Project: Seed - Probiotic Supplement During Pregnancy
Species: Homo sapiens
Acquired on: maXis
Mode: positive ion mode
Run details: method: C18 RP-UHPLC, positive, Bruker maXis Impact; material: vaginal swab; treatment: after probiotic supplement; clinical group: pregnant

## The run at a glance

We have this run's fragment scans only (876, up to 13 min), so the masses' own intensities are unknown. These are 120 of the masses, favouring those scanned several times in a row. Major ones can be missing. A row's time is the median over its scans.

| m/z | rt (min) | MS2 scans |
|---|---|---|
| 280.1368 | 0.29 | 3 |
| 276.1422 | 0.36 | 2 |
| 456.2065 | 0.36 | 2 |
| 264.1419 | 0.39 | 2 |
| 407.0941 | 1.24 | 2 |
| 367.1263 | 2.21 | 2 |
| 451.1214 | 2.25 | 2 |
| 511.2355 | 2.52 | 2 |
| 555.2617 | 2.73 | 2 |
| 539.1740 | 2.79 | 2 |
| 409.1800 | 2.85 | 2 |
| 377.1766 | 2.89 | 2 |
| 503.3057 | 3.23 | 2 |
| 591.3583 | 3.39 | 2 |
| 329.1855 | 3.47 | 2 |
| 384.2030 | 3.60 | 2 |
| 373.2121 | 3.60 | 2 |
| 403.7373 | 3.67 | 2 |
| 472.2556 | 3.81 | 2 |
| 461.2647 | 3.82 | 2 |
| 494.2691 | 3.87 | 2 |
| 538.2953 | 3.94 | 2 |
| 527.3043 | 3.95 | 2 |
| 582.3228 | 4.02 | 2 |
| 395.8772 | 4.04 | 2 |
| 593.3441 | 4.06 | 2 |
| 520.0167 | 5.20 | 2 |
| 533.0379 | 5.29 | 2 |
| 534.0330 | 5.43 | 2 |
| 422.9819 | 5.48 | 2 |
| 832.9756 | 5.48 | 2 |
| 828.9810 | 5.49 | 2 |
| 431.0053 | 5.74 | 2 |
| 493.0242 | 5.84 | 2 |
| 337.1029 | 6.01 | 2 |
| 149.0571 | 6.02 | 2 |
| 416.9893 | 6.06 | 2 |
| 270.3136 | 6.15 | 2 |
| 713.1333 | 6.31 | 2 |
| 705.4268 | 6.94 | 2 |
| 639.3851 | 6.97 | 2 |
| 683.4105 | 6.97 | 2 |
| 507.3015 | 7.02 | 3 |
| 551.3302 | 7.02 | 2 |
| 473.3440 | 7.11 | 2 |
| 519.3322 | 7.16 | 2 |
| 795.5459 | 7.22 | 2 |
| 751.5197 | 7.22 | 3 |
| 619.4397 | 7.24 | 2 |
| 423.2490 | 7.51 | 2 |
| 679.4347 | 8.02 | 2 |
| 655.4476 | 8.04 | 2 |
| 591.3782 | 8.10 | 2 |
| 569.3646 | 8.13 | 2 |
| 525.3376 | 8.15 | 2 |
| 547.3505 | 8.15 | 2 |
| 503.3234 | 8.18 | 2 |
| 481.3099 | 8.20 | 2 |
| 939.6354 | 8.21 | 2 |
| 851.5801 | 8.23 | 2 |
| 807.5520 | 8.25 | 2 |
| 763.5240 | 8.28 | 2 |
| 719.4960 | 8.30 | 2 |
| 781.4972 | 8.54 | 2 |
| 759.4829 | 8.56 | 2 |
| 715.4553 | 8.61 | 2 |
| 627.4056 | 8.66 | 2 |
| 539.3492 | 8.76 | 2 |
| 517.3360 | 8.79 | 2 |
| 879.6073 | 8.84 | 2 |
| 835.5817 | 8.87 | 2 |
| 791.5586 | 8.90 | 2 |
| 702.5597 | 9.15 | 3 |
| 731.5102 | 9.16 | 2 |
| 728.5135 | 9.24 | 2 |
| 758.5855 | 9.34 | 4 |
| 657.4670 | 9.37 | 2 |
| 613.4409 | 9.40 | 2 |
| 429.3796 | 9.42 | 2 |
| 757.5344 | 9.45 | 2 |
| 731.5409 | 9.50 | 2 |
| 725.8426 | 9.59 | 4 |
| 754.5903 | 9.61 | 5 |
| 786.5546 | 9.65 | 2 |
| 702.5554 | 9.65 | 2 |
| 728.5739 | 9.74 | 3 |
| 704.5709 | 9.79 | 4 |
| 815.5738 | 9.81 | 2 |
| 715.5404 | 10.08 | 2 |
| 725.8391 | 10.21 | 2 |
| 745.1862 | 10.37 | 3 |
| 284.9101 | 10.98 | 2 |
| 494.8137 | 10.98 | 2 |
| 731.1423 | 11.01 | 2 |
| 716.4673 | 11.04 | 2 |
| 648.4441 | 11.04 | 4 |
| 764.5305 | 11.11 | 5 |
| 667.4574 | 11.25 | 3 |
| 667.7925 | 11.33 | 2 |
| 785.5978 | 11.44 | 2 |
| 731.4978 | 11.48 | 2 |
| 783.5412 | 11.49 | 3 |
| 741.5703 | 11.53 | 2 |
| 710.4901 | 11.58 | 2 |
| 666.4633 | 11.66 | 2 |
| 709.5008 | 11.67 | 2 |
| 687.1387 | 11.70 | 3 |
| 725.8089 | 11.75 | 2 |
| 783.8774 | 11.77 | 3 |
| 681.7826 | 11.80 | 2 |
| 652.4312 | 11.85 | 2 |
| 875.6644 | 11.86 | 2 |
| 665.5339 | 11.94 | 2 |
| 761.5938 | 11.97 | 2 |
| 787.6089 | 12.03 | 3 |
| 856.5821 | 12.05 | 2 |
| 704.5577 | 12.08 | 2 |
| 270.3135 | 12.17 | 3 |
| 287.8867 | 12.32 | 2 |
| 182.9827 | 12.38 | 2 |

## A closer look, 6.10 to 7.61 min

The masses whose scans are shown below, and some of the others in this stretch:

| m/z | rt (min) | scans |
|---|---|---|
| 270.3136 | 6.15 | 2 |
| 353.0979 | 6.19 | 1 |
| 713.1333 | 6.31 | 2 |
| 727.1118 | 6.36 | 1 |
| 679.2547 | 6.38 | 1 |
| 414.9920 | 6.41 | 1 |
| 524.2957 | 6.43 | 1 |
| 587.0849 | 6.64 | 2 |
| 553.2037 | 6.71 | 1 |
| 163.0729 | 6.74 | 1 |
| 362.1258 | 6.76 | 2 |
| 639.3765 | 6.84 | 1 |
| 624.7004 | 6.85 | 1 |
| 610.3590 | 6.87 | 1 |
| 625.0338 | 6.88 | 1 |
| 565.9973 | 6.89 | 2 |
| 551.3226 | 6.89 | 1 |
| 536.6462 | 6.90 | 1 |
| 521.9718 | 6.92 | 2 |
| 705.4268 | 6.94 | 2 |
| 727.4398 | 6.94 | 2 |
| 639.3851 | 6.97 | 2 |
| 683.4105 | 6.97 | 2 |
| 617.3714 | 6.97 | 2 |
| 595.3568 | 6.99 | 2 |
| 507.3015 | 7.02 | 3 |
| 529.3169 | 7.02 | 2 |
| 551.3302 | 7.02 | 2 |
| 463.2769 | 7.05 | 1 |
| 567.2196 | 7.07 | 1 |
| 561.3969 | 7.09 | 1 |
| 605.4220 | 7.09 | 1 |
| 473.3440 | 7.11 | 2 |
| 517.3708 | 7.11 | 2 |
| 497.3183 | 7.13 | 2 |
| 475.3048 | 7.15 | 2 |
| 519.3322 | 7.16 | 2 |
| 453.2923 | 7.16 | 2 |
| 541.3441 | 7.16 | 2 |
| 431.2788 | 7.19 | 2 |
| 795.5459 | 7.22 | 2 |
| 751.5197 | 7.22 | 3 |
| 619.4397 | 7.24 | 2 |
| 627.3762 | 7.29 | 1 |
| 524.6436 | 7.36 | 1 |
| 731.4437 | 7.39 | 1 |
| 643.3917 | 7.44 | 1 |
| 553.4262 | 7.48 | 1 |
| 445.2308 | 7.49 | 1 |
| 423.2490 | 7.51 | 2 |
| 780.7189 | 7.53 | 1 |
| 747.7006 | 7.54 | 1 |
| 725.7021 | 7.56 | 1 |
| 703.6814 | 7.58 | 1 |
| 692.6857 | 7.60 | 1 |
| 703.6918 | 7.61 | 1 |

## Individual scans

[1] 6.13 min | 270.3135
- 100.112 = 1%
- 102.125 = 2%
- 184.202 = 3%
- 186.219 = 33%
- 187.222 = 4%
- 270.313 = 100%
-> Ion formula probably C18H40N+. This scan alone may not settle the call.

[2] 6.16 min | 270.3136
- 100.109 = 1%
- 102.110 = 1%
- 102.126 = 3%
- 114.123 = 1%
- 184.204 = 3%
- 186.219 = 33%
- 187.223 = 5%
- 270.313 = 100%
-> Ion formula probably C18H40N+. This scan alone may not settle the call.

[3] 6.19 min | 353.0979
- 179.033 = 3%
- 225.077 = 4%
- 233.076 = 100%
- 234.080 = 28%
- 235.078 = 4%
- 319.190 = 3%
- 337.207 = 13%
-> Ion formula probably C18H18NaO6+. This scan alone may not settle the call. Much of the strong signal is not assigned to this ion.

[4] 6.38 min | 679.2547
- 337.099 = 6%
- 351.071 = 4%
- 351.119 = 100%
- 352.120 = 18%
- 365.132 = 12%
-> Ion formula probably C38H40NaO10+. (p = 0.60)

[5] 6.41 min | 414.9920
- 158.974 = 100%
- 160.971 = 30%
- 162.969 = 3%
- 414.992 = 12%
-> Ion formula C18H15Cl4N2O+; adduct and structure open. Much of the strong signal is not assigned to this ion.

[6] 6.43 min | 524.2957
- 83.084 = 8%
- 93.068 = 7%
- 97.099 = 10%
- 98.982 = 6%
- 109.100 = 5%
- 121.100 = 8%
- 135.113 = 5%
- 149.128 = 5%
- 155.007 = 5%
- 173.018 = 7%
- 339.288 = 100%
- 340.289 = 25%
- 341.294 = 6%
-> Level 3: C24H46NO9P | [M+H]+ | LPS 18:1 or isomer. Belongs to lysophosphatidylserine.
Annotated peaks:
- 339.288 = C21H39O3+
- 121.100 = C9H13+
- 109.100 = C8H13+
- 93.068 = C7H9+

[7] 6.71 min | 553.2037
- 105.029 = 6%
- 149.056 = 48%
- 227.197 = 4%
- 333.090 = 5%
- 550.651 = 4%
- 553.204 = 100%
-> [M+Na]+ of C28H34O10; best candidate, uncertain: bis[2-(2-benzoyloxyethoxy)ethyl] hexanedioate, O=C(CCCCC(=O)OCCOCCOC(=O)c1ccccc1)OCCOCCOC(=O)c1ccccc1. (p = 0.55).
Possible structures for C28H34O10 [M+Na]+ (probability):
- bis[2-(2-benzoyloxyethoxy)ethyl] hexanedioate, O=C(CCCCC(=O)OCCOCCOC(=O)c1ccccc1)OCCOCCOC(=O)c1ccccc1, p=55%
- none of these, p=45%
Annotated peaks:
- 553.204 = C28H34NaO10+ precursor
- 149.056 = C7H10NaO2+

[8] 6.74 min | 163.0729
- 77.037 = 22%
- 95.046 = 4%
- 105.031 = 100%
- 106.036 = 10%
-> Ion formula probably C8H12NaO2+. Possibly formed in the source. (p = 0.67).
Annotated peaks:
- 105.031 = C5H6NaO+ loss of C3H6O
- 95.046 = C4H8NaO+ loss of C4H4O

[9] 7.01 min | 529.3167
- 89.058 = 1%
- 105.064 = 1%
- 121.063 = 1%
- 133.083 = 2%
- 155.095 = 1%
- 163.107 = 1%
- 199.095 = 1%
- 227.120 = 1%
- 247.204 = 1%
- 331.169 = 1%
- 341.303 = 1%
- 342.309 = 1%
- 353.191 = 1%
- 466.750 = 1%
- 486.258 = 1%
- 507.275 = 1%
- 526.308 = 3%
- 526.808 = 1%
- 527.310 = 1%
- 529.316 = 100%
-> Fragments with one fitting formula: 105.064 C3H9N2O2+, 89.058 C4H9O2+. No confident formula. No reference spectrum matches.

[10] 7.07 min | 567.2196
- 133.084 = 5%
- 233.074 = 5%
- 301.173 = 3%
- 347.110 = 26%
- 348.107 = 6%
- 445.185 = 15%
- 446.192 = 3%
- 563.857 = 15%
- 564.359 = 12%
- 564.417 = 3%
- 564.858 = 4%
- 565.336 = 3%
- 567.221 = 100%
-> Likely formula C29H36O10 ([M+Na]+, ion C29H36NaO10+). (p = 0.79)

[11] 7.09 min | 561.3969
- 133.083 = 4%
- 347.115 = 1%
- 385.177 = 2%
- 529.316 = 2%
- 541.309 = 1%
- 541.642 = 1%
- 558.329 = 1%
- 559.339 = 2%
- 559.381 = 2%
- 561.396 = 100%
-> Ion formula probably C28H58NaO9+.

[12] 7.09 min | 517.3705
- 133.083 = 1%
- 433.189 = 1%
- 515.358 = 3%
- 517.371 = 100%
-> Ion formula probably C26H54NaO8+. This scan alone may not settle the call.

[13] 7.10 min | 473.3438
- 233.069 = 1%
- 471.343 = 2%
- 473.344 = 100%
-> Ion formula probably C24H50NaO7+. This scan alone may not settle the call.

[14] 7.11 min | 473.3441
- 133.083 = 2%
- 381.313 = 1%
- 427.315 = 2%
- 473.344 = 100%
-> Ion formula probably C24H50NaO7+. This scan alone may not settle the call.

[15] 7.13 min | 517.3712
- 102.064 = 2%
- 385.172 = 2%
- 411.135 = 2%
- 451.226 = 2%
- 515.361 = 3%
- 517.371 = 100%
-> Ion formula probably C26H54NaO8+. This scan alone may not settle the call.

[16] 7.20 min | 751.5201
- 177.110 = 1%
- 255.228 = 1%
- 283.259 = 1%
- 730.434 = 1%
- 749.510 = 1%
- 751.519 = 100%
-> Ion formula probably C37H76NaO13+. This ion alone may not settle the call.

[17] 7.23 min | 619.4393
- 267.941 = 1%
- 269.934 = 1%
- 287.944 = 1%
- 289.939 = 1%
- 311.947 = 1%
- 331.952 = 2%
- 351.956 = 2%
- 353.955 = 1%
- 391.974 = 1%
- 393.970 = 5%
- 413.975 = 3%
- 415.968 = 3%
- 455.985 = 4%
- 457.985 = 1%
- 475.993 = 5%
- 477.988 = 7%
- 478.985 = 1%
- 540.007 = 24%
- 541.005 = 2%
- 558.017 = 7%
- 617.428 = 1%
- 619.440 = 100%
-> Ion formula probably C31H64NaO10+. This ion alone may not settle the call.

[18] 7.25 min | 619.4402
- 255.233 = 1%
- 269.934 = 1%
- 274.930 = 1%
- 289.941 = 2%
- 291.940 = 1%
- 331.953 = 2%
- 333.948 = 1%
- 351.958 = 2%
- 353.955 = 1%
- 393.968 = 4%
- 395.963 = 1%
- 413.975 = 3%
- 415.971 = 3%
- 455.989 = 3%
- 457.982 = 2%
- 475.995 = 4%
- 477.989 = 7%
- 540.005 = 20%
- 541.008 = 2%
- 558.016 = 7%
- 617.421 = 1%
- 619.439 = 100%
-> Ion formula probably C31H64NaO10+. This ion alone may not settle the call.

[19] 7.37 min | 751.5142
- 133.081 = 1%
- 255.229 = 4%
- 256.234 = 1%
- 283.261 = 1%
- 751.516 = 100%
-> Ion formula probably C37H76NaO13+. This ion alone may not settle the call.

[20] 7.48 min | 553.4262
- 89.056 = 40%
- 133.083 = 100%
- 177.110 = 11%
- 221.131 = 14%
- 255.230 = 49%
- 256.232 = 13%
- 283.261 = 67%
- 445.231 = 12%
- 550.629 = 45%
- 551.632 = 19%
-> Ion formula probably C29H61O9+. This scan alone may not settle the call. Much of the strong signal is not assigned to this ion.

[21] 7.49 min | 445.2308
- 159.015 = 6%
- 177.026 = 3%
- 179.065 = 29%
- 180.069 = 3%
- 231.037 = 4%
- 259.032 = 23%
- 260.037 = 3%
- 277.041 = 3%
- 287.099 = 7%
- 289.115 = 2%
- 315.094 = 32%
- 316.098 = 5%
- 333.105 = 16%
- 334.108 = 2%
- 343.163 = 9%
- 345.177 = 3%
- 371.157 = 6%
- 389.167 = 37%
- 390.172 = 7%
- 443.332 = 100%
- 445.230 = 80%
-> Ion formula probably C20H39NaO7P+.

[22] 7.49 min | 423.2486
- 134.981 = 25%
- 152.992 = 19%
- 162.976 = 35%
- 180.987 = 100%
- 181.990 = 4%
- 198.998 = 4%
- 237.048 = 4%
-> Ion formula probably C20H40O7P+. This ion alone may not settle the call. Much of the strong signal is not assigned to this ion.

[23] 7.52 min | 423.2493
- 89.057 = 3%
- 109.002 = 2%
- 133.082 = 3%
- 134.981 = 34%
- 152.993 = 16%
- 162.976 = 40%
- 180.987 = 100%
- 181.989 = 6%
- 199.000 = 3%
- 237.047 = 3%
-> Ion formula probably C20H40O7P+. This ion alone may not settle the call. Much of the strong signal is not assigned to this ion.

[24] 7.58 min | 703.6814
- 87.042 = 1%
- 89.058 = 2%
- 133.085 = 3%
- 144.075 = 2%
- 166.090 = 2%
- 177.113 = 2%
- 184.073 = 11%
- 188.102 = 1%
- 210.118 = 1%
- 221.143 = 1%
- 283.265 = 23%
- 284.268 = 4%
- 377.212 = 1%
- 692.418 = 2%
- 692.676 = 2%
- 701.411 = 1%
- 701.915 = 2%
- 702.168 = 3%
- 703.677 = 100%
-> Fragments with one fitting formula: 144.075 C5H10N3O2+, 89.058 C4H9O2+. No confident formula. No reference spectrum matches.

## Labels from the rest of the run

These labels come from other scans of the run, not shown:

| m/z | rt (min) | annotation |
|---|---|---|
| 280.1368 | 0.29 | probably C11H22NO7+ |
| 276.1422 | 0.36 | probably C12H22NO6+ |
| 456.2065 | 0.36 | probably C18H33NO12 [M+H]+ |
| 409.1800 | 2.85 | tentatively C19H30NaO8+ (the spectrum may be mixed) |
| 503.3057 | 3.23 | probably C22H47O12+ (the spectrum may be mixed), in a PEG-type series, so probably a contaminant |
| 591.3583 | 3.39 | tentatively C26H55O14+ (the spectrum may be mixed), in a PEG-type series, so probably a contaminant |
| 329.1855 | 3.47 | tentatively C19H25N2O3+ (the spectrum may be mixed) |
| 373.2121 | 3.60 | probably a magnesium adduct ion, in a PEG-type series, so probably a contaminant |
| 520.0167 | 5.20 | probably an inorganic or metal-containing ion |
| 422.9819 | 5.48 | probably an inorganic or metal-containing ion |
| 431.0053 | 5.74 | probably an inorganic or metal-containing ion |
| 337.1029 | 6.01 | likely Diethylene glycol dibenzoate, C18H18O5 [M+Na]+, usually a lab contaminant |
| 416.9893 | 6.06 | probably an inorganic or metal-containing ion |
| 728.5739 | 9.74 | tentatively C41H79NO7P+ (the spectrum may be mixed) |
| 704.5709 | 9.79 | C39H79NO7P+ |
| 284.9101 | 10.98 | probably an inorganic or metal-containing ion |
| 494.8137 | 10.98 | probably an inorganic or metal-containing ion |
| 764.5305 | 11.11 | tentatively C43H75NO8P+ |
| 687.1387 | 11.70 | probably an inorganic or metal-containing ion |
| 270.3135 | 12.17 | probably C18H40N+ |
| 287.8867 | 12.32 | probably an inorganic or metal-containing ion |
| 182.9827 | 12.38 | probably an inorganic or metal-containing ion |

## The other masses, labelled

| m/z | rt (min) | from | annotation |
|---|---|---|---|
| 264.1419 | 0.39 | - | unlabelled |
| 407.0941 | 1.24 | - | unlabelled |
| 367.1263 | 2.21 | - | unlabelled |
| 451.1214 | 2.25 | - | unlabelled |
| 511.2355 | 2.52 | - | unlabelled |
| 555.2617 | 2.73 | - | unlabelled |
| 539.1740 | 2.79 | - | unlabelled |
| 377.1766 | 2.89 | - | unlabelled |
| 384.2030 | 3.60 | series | likely an ethoxylated polymer, in a series with steps of C2H4O |
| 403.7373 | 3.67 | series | likely an ethoxylated polymer, in a series with steps of C2H4O |
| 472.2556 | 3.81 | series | likely an ethoxylated polymer, in a series with steps of C2H4O |
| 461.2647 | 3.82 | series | likely an ethoxylated polymer, in a series with steps of C2H4O |
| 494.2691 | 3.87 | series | likely an ethoxylated polymer, in a series with steps of C2H4O |
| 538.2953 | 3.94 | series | likely an ethoxylated polymer, in a series with steps of C2H4O |
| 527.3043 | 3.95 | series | likely an ethoxylated polymer, in a series with steps of C2H4O |
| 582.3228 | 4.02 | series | likely an ethoxylated polymer, in a series with steps of C2H4O |
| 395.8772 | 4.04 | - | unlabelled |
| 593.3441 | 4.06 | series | likely an ethoxylated polymer, in a series with steps of C2H4O |
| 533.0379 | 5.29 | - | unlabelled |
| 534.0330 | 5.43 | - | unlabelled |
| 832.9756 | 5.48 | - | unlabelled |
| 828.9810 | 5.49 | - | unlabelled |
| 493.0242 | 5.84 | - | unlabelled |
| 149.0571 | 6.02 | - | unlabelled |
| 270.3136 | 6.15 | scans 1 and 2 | tentatively C18H40N+ |
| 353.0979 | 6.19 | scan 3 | tentatively C18H18NaO6+ (the spectrum may be mixed) |
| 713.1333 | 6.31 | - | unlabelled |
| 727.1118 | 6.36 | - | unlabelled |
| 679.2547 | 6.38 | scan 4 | tentatively C38H40NaO10+ |
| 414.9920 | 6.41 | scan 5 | probably C18H15Cl4N2O+ (the spectrum may be mixed) |
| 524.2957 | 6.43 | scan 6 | tentatively LPS 18:1 or an isomer, C24H46NO9P [M+H]+ |
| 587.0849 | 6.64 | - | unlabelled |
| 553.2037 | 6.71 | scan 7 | tentatively bis[2-(2-benzoyloxyethoxy)ethyl] hexanedioate, C28H34O10 [M+Na]+, usually a lab contaminant |
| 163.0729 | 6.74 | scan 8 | tentatively C8H12NaO2+ |
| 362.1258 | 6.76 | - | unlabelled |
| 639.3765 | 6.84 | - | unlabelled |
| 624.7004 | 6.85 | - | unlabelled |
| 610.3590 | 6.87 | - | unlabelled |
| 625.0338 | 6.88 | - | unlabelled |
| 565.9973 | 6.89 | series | likely an ethoxylated polymer, in a series with steps of C2H4O |
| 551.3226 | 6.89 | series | likely an ethoxylated polymer, in a series with steps of C2H4O |
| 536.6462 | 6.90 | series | likely an ethoxylated polymer, in a series with steps of C2H4O |
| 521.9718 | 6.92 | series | likely an ethoxylated polymer, in a series with steps of C2H4O |
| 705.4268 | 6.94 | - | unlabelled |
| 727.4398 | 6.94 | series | likely an ethoxylated polymer, in a series with steps of C2H4O |
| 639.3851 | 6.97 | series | likely an ethoxylated polymer, in a series with steps of C2H4O |
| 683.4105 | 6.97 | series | likely an ethoxylated polymer, in a series with steps of C2H4O |
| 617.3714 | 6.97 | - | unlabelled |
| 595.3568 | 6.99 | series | likely an ethoxylated polymer, in a series with steps of C2H4O |
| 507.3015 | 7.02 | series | likely an ethoxylated polymer, in a series with steps of C2H4O |
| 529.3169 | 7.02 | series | likely an ethoxylated polymer, in a series with steps of C2H4O |
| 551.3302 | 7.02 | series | likely an ethoxylated polymer, in a series with steps of C2H4O |
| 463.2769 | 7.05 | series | likely an ethoxylated polymer, in a series with steps of C2H4O |
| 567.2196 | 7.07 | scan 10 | probably C29H36O10 [M+Na]+ |
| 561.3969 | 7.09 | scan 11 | tentatively C28H58NaO9+ |
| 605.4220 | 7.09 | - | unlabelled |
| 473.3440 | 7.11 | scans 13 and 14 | tentatively C24H50NaO7+ |
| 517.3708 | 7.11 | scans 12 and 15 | tentatively C26H54NaO8+ |
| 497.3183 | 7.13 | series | likely an ethoxylated polymer, in a series with steps of C2H4O |
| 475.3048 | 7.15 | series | likely an ethoxylated polymer, in a series with steps of C2H4O |
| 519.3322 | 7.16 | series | likely an ethoxylated polymer, in a series with steps of C2H4O |
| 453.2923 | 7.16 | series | likely an ethoxylated polymer, in a series with steps of C2H4O |
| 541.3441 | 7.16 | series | likely an ethoxylated polymer, in a series with steps of C2H4O |
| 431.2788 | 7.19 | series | likely an ethoxylated polymer, in a series with steps of C2H4O |
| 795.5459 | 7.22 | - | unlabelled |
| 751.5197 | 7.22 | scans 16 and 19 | tentatively C37H76NaO13+ |
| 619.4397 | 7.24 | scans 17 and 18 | tentatively C31H64NaO10+ |
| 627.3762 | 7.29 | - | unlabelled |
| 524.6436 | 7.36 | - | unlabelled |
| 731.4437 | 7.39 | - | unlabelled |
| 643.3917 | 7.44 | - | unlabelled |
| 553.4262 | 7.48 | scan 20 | tentatively C29H61O9+ (the spectrum may be mixed) |
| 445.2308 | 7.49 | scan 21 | tentatively C20H39NaO7P+ |
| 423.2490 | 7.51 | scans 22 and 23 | tentatively C20H40O7P+ (the spectrum may be mixed) |
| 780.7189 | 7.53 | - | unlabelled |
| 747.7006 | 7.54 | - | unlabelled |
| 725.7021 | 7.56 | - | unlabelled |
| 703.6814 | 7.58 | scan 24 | unlabelled |
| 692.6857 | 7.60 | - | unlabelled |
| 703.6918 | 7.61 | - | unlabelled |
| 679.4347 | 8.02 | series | likely an ethoxylated polymer, in a series with steps of C2H4O |
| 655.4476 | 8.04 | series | likely an ethoxylated polymer, in a series with steps of C2H4O |
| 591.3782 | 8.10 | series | likely an ethoxylated polymer, in a series with steps of C2H4O |
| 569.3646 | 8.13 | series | likely an ethoxylated polymer, in a series with steps of C2H4O |
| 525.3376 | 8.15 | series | likely an ethoxylated polymer, in a series with steps of C2H4O |
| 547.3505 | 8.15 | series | likely an ethoxylated polymer, in a series with steps of C2H4O |
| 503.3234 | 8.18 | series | likely an ethoxylated polymer, in a series with steps of C2H4O |
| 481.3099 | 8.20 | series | likely an ethoxylated polymer, in a series with steps of C2H4O |
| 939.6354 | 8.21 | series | likely an ethoxylated polymer, in a series with steps of C2H4O |
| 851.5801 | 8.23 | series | likely an ethoxylated polymer, in a series with steps of C2H4O |
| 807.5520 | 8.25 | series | likely an ethoxylated polymer, in a series with steps of C2H4O |
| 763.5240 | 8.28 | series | likely an ethoxylated polymer, in a series with steps of C2H4O |
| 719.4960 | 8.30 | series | likely an ethoxylated polymer, in a series with steps of C2H4O |
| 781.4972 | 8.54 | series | likely an ethoxylated polymer, in a series with steps of C2H4O |
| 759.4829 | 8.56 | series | likely an ethoxylated polymer, in a series with steps of C2H4O |
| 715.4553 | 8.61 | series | likely an ethoxylated polymer, in a series with steps of C2H4O |
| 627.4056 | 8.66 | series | likely an ethoxylated polymer, in a series with steps of C2H4O |
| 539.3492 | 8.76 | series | likely an ethoxylated polymer, in a series with steps of C2H4O |
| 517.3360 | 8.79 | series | likely an ethoxylated polymer, in a series with steps of C2H4O |
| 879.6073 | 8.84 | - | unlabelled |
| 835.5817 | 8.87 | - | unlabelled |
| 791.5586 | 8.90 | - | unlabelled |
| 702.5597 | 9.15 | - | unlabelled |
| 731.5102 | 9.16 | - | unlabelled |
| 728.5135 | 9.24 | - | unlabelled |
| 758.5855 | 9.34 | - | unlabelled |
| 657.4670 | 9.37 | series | likely an ethoxylated polymer, in a series with steps of C2H4O |
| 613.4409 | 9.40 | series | likely an ethoxylated polymer, in a series with steps of C2H4O |
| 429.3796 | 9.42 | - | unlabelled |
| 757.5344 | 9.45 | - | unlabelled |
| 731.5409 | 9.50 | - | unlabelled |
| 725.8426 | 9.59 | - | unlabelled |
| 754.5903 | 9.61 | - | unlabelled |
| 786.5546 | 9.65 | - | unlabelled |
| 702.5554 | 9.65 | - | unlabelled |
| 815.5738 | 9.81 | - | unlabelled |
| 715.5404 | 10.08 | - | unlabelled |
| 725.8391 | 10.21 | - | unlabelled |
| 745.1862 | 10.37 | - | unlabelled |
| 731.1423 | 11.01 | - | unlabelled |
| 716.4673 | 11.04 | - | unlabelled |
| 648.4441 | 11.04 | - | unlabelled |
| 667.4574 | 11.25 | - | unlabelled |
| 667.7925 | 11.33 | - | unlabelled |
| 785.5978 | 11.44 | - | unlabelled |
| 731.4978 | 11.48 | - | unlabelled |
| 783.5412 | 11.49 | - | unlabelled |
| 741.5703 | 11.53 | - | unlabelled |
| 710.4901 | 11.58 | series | likely an ethoxylated polymer, in a series with steps of C2H4O |
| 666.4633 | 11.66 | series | likely an ethoxylated polymer, in a series with steps of C2H4O |
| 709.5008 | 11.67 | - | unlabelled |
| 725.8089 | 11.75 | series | likely an ethoxylated polymer, in a series with steps of C2H4O |
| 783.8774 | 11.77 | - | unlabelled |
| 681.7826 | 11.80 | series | likely an ethoxylated polymer, in a series with steps of C2H4O |
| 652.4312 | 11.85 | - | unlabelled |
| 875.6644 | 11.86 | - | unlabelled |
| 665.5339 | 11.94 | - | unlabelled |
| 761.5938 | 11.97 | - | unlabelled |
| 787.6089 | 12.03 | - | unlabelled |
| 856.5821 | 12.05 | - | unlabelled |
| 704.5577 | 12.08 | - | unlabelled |